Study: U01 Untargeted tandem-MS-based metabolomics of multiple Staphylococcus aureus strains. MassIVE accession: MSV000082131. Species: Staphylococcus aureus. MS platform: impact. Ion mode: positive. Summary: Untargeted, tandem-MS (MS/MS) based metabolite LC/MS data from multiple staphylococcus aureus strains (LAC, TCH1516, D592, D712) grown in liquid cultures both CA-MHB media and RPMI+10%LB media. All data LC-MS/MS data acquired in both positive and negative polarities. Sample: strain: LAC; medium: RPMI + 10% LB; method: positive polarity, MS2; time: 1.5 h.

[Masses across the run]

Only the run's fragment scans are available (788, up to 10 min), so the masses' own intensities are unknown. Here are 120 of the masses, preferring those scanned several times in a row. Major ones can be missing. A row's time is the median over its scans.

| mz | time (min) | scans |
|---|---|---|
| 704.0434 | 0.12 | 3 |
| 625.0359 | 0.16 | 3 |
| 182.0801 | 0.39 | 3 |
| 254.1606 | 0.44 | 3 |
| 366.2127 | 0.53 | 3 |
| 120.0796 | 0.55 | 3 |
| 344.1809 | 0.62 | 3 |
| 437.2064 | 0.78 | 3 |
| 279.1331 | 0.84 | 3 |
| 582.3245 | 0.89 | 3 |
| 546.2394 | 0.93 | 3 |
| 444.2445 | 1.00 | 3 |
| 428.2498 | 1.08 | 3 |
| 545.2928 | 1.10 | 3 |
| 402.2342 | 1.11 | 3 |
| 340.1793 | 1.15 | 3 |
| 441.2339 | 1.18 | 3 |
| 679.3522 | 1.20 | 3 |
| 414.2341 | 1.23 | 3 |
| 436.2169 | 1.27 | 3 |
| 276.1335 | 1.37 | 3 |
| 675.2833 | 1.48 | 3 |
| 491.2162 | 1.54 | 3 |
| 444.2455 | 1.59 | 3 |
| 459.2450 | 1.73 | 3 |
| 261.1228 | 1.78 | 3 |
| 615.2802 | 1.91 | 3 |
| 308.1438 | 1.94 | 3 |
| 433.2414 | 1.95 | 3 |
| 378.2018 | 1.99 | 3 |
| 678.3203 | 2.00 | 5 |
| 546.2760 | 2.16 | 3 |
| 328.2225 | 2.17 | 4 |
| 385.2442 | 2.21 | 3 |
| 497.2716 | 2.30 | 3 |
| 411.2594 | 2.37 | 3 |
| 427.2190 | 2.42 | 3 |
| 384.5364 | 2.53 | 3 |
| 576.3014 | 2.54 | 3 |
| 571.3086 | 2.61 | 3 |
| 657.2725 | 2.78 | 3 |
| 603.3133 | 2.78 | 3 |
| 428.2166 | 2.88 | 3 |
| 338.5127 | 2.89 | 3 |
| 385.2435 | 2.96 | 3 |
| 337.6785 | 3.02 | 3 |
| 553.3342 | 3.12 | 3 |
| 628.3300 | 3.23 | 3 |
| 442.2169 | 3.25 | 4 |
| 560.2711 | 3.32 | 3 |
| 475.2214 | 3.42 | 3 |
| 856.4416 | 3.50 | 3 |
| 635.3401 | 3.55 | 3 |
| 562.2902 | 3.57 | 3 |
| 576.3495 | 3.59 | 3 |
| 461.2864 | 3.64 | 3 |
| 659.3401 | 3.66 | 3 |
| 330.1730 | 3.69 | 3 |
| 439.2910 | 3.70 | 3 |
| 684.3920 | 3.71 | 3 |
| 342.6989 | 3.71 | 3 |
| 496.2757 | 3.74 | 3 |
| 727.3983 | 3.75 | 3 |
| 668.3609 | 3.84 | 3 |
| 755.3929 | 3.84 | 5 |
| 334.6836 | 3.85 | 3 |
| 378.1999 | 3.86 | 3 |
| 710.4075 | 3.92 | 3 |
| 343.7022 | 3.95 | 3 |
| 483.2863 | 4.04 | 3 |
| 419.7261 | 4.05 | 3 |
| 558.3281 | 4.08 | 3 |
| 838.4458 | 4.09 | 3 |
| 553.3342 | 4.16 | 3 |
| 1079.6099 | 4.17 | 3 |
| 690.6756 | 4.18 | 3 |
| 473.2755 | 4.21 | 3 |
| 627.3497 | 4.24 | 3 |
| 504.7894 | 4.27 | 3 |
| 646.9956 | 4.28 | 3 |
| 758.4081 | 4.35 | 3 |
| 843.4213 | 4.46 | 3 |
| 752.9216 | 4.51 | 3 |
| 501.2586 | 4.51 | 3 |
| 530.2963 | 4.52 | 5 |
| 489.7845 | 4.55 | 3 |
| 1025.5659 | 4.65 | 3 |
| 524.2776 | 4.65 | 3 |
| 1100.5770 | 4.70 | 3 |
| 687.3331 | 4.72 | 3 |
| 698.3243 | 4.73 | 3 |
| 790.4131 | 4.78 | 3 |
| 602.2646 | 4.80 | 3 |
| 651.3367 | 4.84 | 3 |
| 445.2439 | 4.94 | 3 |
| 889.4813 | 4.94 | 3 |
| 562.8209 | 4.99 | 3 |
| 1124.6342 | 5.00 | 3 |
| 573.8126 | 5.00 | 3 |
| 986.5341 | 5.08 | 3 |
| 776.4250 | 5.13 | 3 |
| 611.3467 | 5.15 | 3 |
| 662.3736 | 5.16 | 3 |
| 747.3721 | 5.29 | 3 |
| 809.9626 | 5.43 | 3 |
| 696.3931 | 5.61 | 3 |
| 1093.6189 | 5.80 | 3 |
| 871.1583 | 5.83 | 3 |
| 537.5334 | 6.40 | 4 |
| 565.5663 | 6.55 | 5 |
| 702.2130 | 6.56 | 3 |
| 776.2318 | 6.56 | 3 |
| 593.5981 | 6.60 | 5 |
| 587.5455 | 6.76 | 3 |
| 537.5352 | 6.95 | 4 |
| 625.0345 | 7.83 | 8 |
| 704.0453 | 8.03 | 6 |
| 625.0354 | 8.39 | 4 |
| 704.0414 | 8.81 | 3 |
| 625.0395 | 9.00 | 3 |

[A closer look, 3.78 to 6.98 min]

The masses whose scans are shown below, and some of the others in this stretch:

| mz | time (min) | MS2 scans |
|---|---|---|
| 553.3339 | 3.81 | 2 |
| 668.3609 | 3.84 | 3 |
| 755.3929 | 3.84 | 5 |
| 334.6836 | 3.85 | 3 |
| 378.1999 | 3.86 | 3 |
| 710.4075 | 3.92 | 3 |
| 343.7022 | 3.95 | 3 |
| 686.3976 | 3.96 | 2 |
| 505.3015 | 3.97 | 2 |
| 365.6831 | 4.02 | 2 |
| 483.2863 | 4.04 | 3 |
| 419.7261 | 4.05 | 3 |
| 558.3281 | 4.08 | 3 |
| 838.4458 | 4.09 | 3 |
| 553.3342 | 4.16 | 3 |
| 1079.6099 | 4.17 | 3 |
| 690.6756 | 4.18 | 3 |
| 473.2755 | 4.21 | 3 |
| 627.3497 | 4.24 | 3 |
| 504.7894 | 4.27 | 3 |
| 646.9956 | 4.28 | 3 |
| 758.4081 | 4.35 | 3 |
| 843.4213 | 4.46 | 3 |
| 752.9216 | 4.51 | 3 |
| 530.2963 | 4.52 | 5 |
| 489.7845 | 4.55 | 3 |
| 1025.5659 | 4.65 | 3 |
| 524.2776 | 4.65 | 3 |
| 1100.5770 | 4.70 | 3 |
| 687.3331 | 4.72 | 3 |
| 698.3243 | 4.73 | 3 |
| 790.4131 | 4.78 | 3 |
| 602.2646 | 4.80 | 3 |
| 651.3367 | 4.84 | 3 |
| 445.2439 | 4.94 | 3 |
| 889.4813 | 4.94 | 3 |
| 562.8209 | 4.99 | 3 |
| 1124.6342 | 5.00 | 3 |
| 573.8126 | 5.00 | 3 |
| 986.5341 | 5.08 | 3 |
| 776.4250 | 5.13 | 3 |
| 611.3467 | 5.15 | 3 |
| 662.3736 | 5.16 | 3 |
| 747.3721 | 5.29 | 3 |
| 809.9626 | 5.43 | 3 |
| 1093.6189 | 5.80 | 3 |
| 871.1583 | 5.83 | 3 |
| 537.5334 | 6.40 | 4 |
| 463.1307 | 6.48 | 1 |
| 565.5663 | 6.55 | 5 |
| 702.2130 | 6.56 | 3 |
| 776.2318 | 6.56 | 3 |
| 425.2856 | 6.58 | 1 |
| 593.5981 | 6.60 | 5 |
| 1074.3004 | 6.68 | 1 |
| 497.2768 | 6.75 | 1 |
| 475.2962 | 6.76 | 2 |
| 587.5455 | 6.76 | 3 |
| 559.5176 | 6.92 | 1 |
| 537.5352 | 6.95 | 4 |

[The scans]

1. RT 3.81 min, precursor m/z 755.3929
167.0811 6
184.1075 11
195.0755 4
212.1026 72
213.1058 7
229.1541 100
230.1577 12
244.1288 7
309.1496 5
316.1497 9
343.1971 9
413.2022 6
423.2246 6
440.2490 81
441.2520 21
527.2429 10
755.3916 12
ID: C33H55N8O12+; most likely C33H54N8O12 as [M+H]+. No structure assigned. Confidence 0.86.
Peak formulas, by exact mass: 167.0811 = C8H11N2O2+; 184.1075 = C8H14N3O2+; 195.0755 = C9H11N2O3+; 212.1026 = C9H14N3O3+; 229.1541 = C11H21N2O3+; 755.3916 = C33H55N8O12+ precursor

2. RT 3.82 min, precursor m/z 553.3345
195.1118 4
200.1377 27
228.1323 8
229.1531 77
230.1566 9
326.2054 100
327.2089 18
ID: Tentatively CCC(C)C(NC(=O)C(N)CC(N)=O)C(=O)N1CCCC1C(=O)N1CCCC1C(=O)NC(CC(C)C)C(=O)O or a related isomer (C26H44N6O7, [M+H]+). Confidence 0.52. Likely class: Polypeptides.
Peak formulas, by exact mass: 195.1118 = C10H15N2O2+; 200.1377 = C9H18N3O2+; 228.1323 = C10H18N3O3+; 229.1531 = C11H21N2O3+; 326.2054 = C16H28N3O4+

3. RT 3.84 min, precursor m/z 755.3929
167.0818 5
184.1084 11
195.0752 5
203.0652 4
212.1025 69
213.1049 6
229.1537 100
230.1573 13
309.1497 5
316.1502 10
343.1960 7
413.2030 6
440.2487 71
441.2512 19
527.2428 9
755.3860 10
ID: C33H55N8O12+; most likely C33H54N8O12 as [M+H]+. No structure assigned. Confidence 0.86.
Peak formulas, by exact mass: 167.0818 = C8H11N2O2+; 195.0752 = C9H11N2O3+; 212.1025 = C9H14N3O3+; 229.1537 = C11H21N2O3+; 309.1497 = C9H21N6O6+; 755.3860 = C33H55N8O12+ precursor

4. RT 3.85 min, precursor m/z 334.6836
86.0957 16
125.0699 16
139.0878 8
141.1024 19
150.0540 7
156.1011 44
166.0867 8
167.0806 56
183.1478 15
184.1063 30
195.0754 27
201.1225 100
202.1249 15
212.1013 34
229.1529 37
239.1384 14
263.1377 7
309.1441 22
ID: Low-mass fragments fit 86.0957 C5H12N+. Possible markers: 86.0957 (leucine or isoleucine immonium).

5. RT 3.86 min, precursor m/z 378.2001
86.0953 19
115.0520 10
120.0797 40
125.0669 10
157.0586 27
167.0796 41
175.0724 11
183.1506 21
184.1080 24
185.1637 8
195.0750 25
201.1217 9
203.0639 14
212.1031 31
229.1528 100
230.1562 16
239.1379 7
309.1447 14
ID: Likely magnesium adduct ion: MgC18H30N2O5+. Confidence 0.60.

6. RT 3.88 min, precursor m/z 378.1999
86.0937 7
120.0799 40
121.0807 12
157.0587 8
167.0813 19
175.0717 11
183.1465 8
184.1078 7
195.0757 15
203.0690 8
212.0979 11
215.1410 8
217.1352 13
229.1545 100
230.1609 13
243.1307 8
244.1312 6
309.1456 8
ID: Best ion formula, uncertain: C19H28N3O5+. Confidence 0.81.
Peak formulas, by exact mass: 120.0799 = C8H10N+; 157.0587 = C6H9N2O3+; 167.0813 = C8H11N2O2+; 175.0717 = C6H11N2O4+; 184.1078 = C8H14N3O2+; 195.0757 = C9H11N2O3+; 203.0690 = C12H11O3+; 215.1410 = C15H19O+; 229.1545 = C11H21N2O3+; 243.1307 = C11H19N2O4+; 244.1312 = C15H18NO2+

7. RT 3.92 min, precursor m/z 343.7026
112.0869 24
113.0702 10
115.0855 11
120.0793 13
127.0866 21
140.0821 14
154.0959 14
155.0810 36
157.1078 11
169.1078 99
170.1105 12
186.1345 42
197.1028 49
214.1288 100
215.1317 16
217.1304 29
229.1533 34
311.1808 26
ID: Low-mass fragments fit 115.0855 C5H11N2O+, 113.0702 C5H9N2O+.

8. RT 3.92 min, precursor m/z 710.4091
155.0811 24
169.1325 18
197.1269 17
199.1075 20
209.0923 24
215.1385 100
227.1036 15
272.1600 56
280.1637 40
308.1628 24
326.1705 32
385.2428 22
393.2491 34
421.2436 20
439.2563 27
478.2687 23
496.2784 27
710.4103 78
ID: Tentatively CC(C)CC(NC(=O)C(NC(=O)C1CCCN1C(=O)C(N)CCC(=O)O)C(C)C)C(=O)NCC(=O)N1CCCC1C(=O)NC(C(=O)O)C(C)C or a related isomer (C33H55N7O10, [M+H]+). Confidence 0.66. Likely class: Polypeptides.
Peak formulas, by exact mass: 155.0811 = C7H11N2O2+; 169.1325 = C9H17N2O+; 197.1269 = C10H17N2O2+; 199.1075 = C9H15N2O3+; 209.0923 = C10H13N2O3+; 215.1385 = C10H19N2O3+; 280.1637 = C14H22N3O3+; 710.4103 = C33H56N7O10+ precursor

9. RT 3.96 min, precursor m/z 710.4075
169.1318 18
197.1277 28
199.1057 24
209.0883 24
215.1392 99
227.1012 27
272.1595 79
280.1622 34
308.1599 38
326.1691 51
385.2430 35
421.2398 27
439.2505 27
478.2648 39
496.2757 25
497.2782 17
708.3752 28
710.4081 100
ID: Tentatively CC(C)CC(NC(=O)C(NC(=O)C1CCCN1C(=O)C(N)CCC(=O)O)C(C)C)C(=O)NCC(=O)N1CCCC1C(=O)NC(C(=O)O)C(C)C or a related isomer (C33H55N7O10, [M+H]+). Confidence 0.63. Likely class: Polypeptides.
Peak formulas, by exact mass: 169.1318 = C9H17N2O+; 197.1277 = C10H17N2O2+; 199.1057 = C9H15N2O3+; 215.1392 = C10H19N2O3+; 496.2757 = C23H38N5O7+; 497.2782 = C20H41N4O10+; 710.4081 = C33H56N7O10+ precursor

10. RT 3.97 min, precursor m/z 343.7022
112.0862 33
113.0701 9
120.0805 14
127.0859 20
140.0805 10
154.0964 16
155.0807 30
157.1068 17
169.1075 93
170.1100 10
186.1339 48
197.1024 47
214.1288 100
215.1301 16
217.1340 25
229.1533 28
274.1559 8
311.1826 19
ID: Low-mass fragments fit 120.0805 C8H10N+, 113.0701 C5H9N2O+.

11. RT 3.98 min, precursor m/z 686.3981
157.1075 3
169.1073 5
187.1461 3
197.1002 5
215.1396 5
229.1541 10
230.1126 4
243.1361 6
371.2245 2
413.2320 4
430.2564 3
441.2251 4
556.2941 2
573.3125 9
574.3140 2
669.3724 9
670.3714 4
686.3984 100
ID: Tentatively CCC(C)C(NC(=O)C1CCCN1C(=O)C(Cc1ccccc1)NC(=O)C1CCCN1C(=O)CNC(=O)C(N)CCCNC(=N)N)C(=O)O or a related isomer (C33H51N9O7, [M+H]+). Confidence 0.66. Likely class: Polypeptides. A better scan would help confirm this.
Peak formulas, by exact mass: 157.1075 = C6H13N4O+; 169.1073 = C7H13N4O+; 187.1461 = C14H19+; 197.1002 = C7H17O6+; 215.1396 = C10H19N2O3+; 229.1541 = C11H21N2O3+; 669.3724 = C33H49N8O7+ (NH3 lost); 686.3984 = C33H52N9O7+ precursor

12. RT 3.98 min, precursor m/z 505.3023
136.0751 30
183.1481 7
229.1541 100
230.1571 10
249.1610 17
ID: Tentatively CCC(C)C(NC(=O)C1CCCN1C(=O)C(NC(=O)C(N)Cc1ccc(O)cc1)C(C)CC)C(=O)O or a related isomer (C26H40N4O6, [M+H]+). Confidence 0.53. Likely class: Polypeptides.
Chance of each structure for C26H40N4O6 [M+H]+: 0.38 CCC(C)C(NC(=O)C1CCCN1C(=O)C(NC(=O)C(N)Cc1ccc(O)cc1)C(C)CC)C(=O)O; 0.03 CCC(C)C(NC(=O)C1CCCN1C(=O)C(CC(C)C)NC(=O)C(N)Cc1ccc(O)cc1)C(=O)O (in silico); 0.03 CCC(C)C(NC(=O)C(N)Cc1ccc(O)cc1)C(=O)N1CCCC1C(=O)NC(CC(C)C)C(=O)O (in silico); 0.56 other
Peak formulas, by exact mass: 136.0751 = C8H10NO+; 183.1481 = C10H19N2O+; 229.1541 = C11H21N2O3+; 249.1610 = C19H21+

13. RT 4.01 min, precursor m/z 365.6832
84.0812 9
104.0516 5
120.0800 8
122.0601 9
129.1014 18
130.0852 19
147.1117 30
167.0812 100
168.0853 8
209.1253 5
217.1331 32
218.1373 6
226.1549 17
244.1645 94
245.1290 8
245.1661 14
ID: Low-mass fragments fit 120.0800 C8H10N+, 84.0812 C5H10N+.

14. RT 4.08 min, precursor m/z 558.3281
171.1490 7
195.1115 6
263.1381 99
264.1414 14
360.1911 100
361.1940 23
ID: [M+H]+ of C29H43N5O6; probably CC(C)C(N)C(=O)NC(C(=O)N1CCCC1C(=O)N1CCCC1C(=O)NC(Cc1ccccc1)C(=O)O)C(C)C or a near isomer. Confidence 0.79. Likely class: Polypeptides.
Peak formulas, by exact mass: 171.1490 = C9H19N2O+; 195.1115 = C10H15N2O2+; 263.1381 = C14H19N2O3+; 360.1911 = C19H26N3O4+

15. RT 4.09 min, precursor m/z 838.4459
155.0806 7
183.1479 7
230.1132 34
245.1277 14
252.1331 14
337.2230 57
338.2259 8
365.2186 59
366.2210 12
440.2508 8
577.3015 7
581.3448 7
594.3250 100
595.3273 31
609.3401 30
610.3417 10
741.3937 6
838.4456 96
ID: Tentatively CCC(C)C(NC(=O)C1CCCN1C(=O)CNC(=O)C1CCCN1C(=O)C(Cc1ccccc1)NC(=O)C1CCCN1)C(=O)N1CCCC1C(=O)NC(CC(N)=O)C(=O)O or a related isomer (C41H59N9O10, [M+H]+). Confidence 0.52. Likely class: Peptidomimetics.
Peak formulas, by exact mass: 155.0806 = C7H11N2O2+; 183.1479 = C10H19N2O+; 245.1277 = C14H17N2O2+; 252.1331 = C12H18N3O3+; 741.3937 = C36H53N8O9+ (C5H7NO lost); 838.4456 = C41H60N9O10+ precursor

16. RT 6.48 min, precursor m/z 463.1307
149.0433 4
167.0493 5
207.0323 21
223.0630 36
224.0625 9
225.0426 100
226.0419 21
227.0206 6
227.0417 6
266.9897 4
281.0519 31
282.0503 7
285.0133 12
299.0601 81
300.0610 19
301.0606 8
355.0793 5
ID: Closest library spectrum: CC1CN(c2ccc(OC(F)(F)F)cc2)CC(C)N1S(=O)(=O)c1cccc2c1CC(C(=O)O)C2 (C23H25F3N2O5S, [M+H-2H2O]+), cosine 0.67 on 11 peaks; too weak to name it.

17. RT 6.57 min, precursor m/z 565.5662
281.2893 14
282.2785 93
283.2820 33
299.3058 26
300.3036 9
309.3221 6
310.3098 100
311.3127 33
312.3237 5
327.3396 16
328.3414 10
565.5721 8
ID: [M+H]+ of C36H72N2O2; probably N-[2-(hexadecanoylamino)ethyl]octadecanamide, CCCCCCCCCCCCCCCCCC(=O)NCCNC(=O)CCCCCCCCCCCCCCC or a near isomer. Confidence 0.72.
Peak formulas, by exact mass: 282.2785 = C18H36NO+; 299.3058 = C18H39N2O+; 310.3098 = C20H40NO+; 312.3237 = C20H42NO+

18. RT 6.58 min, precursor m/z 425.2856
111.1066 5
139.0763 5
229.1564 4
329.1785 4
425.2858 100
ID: Best ion formula, uncertain: C19H41N2O8+. A better scan would help confirm this.

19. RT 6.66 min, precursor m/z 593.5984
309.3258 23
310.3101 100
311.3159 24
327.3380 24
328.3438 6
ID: [M+H]+ of C38H76N2O2; probably CCCCCCCCCCCCCCCCCC(=O)NCCNC(=O)CCCCCCCCCCCCCCCCC or a near isomer. Confidence 0.74. Likely class: Fatty Acyls.
Peak formulas, by exact mass: 309.3258 = C20H41N2+; 310.3101 = C20H40NO+; 327.3380 = C20H43N2O+

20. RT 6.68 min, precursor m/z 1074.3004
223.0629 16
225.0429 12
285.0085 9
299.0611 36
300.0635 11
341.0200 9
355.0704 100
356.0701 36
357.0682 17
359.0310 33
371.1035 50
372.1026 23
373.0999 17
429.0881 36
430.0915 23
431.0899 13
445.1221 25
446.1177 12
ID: Likely siloxane background ion. Confidence 0.95.

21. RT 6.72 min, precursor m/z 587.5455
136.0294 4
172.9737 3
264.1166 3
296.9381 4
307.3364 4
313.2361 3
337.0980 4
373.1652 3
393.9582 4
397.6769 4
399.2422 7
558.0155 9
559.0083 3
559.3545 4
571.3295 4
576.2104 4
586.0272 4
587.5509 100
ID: Composition C36H72N2NaO2+; not identified further. This ion alone may not settle the call.

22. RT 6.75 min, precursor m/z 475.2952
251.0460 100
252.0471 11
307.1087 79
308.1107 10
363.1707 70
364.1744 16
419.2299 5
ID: C28H44O4P+; most likely C28H43O4P as [M+H]+. No structure assigned. Confidence 0.90. Likely class: Organic phosphoric acids and derivatives.
Peak formulas, by exact mass: 307.1087 = C16H20O4P+; 363.1707 = C20H28O4P+; 419.2299 = C24H36O4P+ (C4H8 lost)

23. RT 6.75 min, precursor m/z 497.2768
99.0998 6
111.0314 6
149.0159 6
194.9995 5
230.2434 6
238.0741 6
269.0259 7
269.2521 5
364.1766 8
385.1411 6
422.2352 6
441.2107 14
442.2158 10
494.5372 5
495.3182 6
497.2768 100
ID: Elutes with scan 22, and the two masses fit one molecule, C28H43O4P, as [M+H]+ there and [M+Na]+ here. So this ion is probably C28H43NaO4P+.

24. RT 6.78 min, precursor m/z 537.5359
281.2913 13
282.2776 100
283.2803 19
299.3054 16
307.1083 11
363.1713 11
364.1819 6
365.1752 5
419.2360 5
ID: Tentatively N-[2-(hexadecanoylamino)ethyl]hexadecanamide, CCCCCCCCCCCCCCCC(=O)NCCNC(=O)CCCCCCCCCCCCCCC or a related isomer (C34H68N2O2, [M+H]+). Confidence 0.69. Likely class: Fatty Acyls.
Peak formulas, by exact mass: 281.2913 = C18H37N2+; 282.2776 = C18H36NO+; 299.3054 = C18H39N2O+

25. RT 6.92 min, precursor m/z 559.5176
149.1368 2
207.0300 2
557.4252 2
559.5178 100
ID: Elutes with scan 24, and together they fit one molecule, C34H68N2O2, as [M+H]+ there and [M+Na]+ here. The ion is then C34H68N2NaO2+.

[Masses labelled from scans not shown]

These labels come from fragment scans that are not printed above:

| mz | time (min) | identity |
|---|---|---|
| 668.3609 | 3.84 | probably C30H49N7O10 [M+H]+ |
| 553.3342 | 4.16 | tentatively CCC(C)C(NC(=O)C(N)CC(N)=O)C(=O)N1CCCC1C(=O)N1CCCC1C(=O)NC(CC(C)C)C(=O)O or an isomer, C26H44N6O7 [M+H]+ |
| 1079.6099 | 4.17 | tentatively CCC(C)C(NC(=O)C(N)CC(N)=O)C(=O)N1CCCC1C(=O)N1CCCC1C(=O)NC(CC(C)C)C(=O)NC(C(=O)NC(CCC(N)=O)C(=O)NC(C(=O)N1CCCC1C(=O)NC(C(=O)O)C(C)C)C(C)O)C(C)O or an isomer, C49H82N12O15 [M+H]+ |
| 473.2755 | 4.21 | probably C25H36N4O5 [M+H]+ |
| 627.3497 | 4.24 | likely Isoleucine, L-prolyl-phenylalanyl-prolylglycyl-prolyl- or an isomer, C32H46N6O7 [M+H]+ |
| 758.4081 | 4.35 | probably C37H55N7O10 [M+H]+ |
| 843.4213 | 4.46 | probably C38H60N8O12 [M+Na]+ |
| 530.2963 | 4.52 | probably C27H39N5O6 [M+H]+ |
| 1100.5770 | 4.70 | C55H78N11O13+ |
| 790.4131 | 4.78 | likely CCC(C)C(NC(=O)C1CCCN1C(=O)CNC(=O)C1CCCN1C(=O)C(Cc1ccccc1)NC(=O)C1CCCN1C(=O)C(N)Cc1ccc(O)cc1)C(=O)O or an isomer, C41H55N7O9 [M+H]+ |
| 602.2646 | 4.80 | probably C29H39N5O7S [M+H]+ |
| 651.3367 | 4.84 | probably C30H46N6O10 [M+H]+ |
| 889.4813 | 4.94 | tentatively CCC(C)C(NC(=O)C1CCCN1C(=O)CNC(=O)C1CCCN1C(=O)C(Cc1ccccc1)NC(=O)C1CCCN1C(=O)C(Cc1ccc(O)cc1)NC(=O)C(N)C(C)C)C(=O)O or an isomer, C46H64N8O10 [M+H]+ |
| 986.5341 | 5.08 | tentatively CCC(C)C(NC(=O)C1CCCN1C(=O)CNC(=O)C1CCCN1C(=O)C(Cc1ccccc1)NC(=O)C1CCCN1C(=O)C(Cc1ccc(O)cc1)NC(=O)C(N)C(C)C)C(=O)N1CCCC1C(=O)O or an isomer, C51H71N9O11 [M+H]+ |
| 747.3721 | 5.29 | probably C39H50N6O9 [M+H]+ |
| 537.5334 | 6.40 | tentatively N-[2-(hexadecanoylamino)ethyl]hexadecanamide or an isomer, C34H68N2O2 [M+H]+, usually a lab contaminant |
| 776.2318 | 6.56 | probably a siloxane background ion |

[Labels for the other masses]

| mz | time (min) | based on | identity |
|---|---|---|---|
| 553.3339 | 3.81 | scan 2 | tentatively CCC(C)C(NC(=O)C(N)CC(N)=O)C(=O)N1CCCC1C(=O)N1CCCC1C(=O)NC(CC(C)C)C(=O)O or an isomer, C26H44N6O7 [M+H]+ |
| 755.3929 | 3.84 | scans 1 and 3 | probably C33H54N8O12 [M+H]+ |
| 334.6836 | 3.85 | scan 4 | unknown |
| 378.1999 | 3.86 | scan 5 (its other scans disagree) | probably a magnesium adduct ion |
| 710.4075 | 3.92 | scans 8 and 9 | tentatively CC(C)CC(NC(=O)C(NC(=O)C1CCCN1C(=O)C(N)CCC(=O)O)C(C)C)C(=O)NCC(=O)N1CCCC1C(=O)NC(C(=O)O)C(C)C or an isomer, C33H55N7O10 [M+H]+ |
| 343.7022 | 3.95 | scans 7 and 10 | unknown |
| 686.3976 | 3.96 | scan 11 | tentatively CCC(C)C(NC(=O)C1CCCN1C(=O)C(Cc1ccccc1)NC(=O)C1CCCN1C(=O)CNC(=O)C(N)CCCNC(=N)N)C(=O)O or an isomer, C33H51N9O7 [M+H]+ |
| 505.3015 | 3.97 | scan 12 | tentatively CCC(C)C(NC(=O)C1CCCN1C(=O)C(NC(=O)C(N)Cc1ccc(O)cc1)C(C)CC)C(=O)O or an isomer, C26H40N4O6 [M+H]+ |
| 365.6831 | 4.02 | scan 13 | unknown |
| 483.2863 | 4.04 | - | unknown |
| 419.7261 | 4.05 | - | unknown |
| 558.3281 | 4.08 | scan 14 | likely CC(C)C(N)C(=O)NC(C(=O)N1CCCC1C(=O)N1CCCC1C(=O)NC(Cc1ccccc1)C(=O)O)C(C)C or an isomer, C29H43N5O6 [M+H]+ |
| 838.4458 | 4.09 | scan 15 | tentatively CCC(C)C(NC(=O)C1CCCN1C(=O)CNC(=O)C1CCCN1C(=O)C(Cc1ccccc1)NC(=O)C1CCCN1)C(=O)N1CCCC1C(=O)NC(CC(N)=O)C(=O)O or an isomer, C41H59N9O10 [M+H]+ |
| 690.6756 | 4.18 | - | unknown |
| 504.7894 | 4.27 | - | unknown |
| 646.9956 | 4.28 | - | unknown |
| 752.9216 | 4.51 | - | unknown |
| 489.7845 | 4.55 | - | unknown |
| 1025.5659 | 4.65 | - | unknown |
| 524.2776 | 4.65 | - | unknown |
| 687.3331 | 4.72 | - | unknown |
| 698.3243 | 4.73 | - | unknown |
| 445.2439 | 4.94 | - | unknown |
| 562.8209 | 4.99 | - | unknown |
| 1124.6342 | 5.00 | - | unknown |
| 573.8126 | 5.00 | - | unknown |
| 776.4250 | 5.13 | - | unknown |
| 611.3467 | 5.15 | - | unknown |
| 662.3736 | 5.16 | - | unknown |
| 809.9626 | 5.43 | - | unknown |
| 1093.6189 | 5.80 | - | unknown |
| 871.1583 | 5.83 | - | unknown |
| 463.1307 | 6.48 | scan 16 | unknown |
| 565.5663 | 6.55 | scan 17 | likely N-[2-(hexadecanoylamino)ethyl]octadecanamide or an isomer, C36H72N2O2 [M+H]+, usually a lab contaminant |
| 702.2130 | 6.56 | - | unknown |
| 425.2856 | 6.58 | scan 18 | tentatively C19H41N2O8+ |
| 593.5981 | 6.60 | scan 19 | likely CCCCCCCCCCCCCCCCCC(=O)NCCNC(=O)CCCCCCCCCCCCCCCCC or an isomer, C38H76N2O2 [M+H]+, usually a lab contaminant |
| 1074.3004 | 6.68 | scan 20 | probably a siloxane background ion |
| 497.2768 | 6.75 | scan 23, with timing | probably [M+Na]+ of the molecule that gives 475.2962 (C28H43O4P) |
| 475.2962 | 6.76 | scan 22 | probably C28H43O4P [M+H]+ |
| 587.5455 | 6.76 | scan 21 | probably C36H72N2NaO2+ |
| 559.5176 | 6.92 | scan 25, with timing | probably [M+Na]+ of the molecule that gives 537.5352 (tentatively N-[2-(hexadecanoylamino)ethyl]hexadecanamide or an isomer), usually a lab contaminant |
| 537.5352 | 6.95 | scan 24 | tentatively N-[2-(hexadecanoylamino)ethyl]hexadecanamide or an isomer, C34H68N2O2 [M+H]+, usually a lab contaminant |

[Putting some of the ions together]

- At 6.76 min, 2 masses probably come from one molecule, C28H43O4P: 475.2962 [M+H]+ and 497.2768 [M+Na]+.
- At 6.95 min, 2 masses probably come from one molecule, tentatively N-[2-(hexadecanoylamino)ethyl]hexadecanamide or an isomer (C34H68N2O2), usually a lab contaminant: 537.5352 [M+H]+ and 559.5176 [M+Na]+.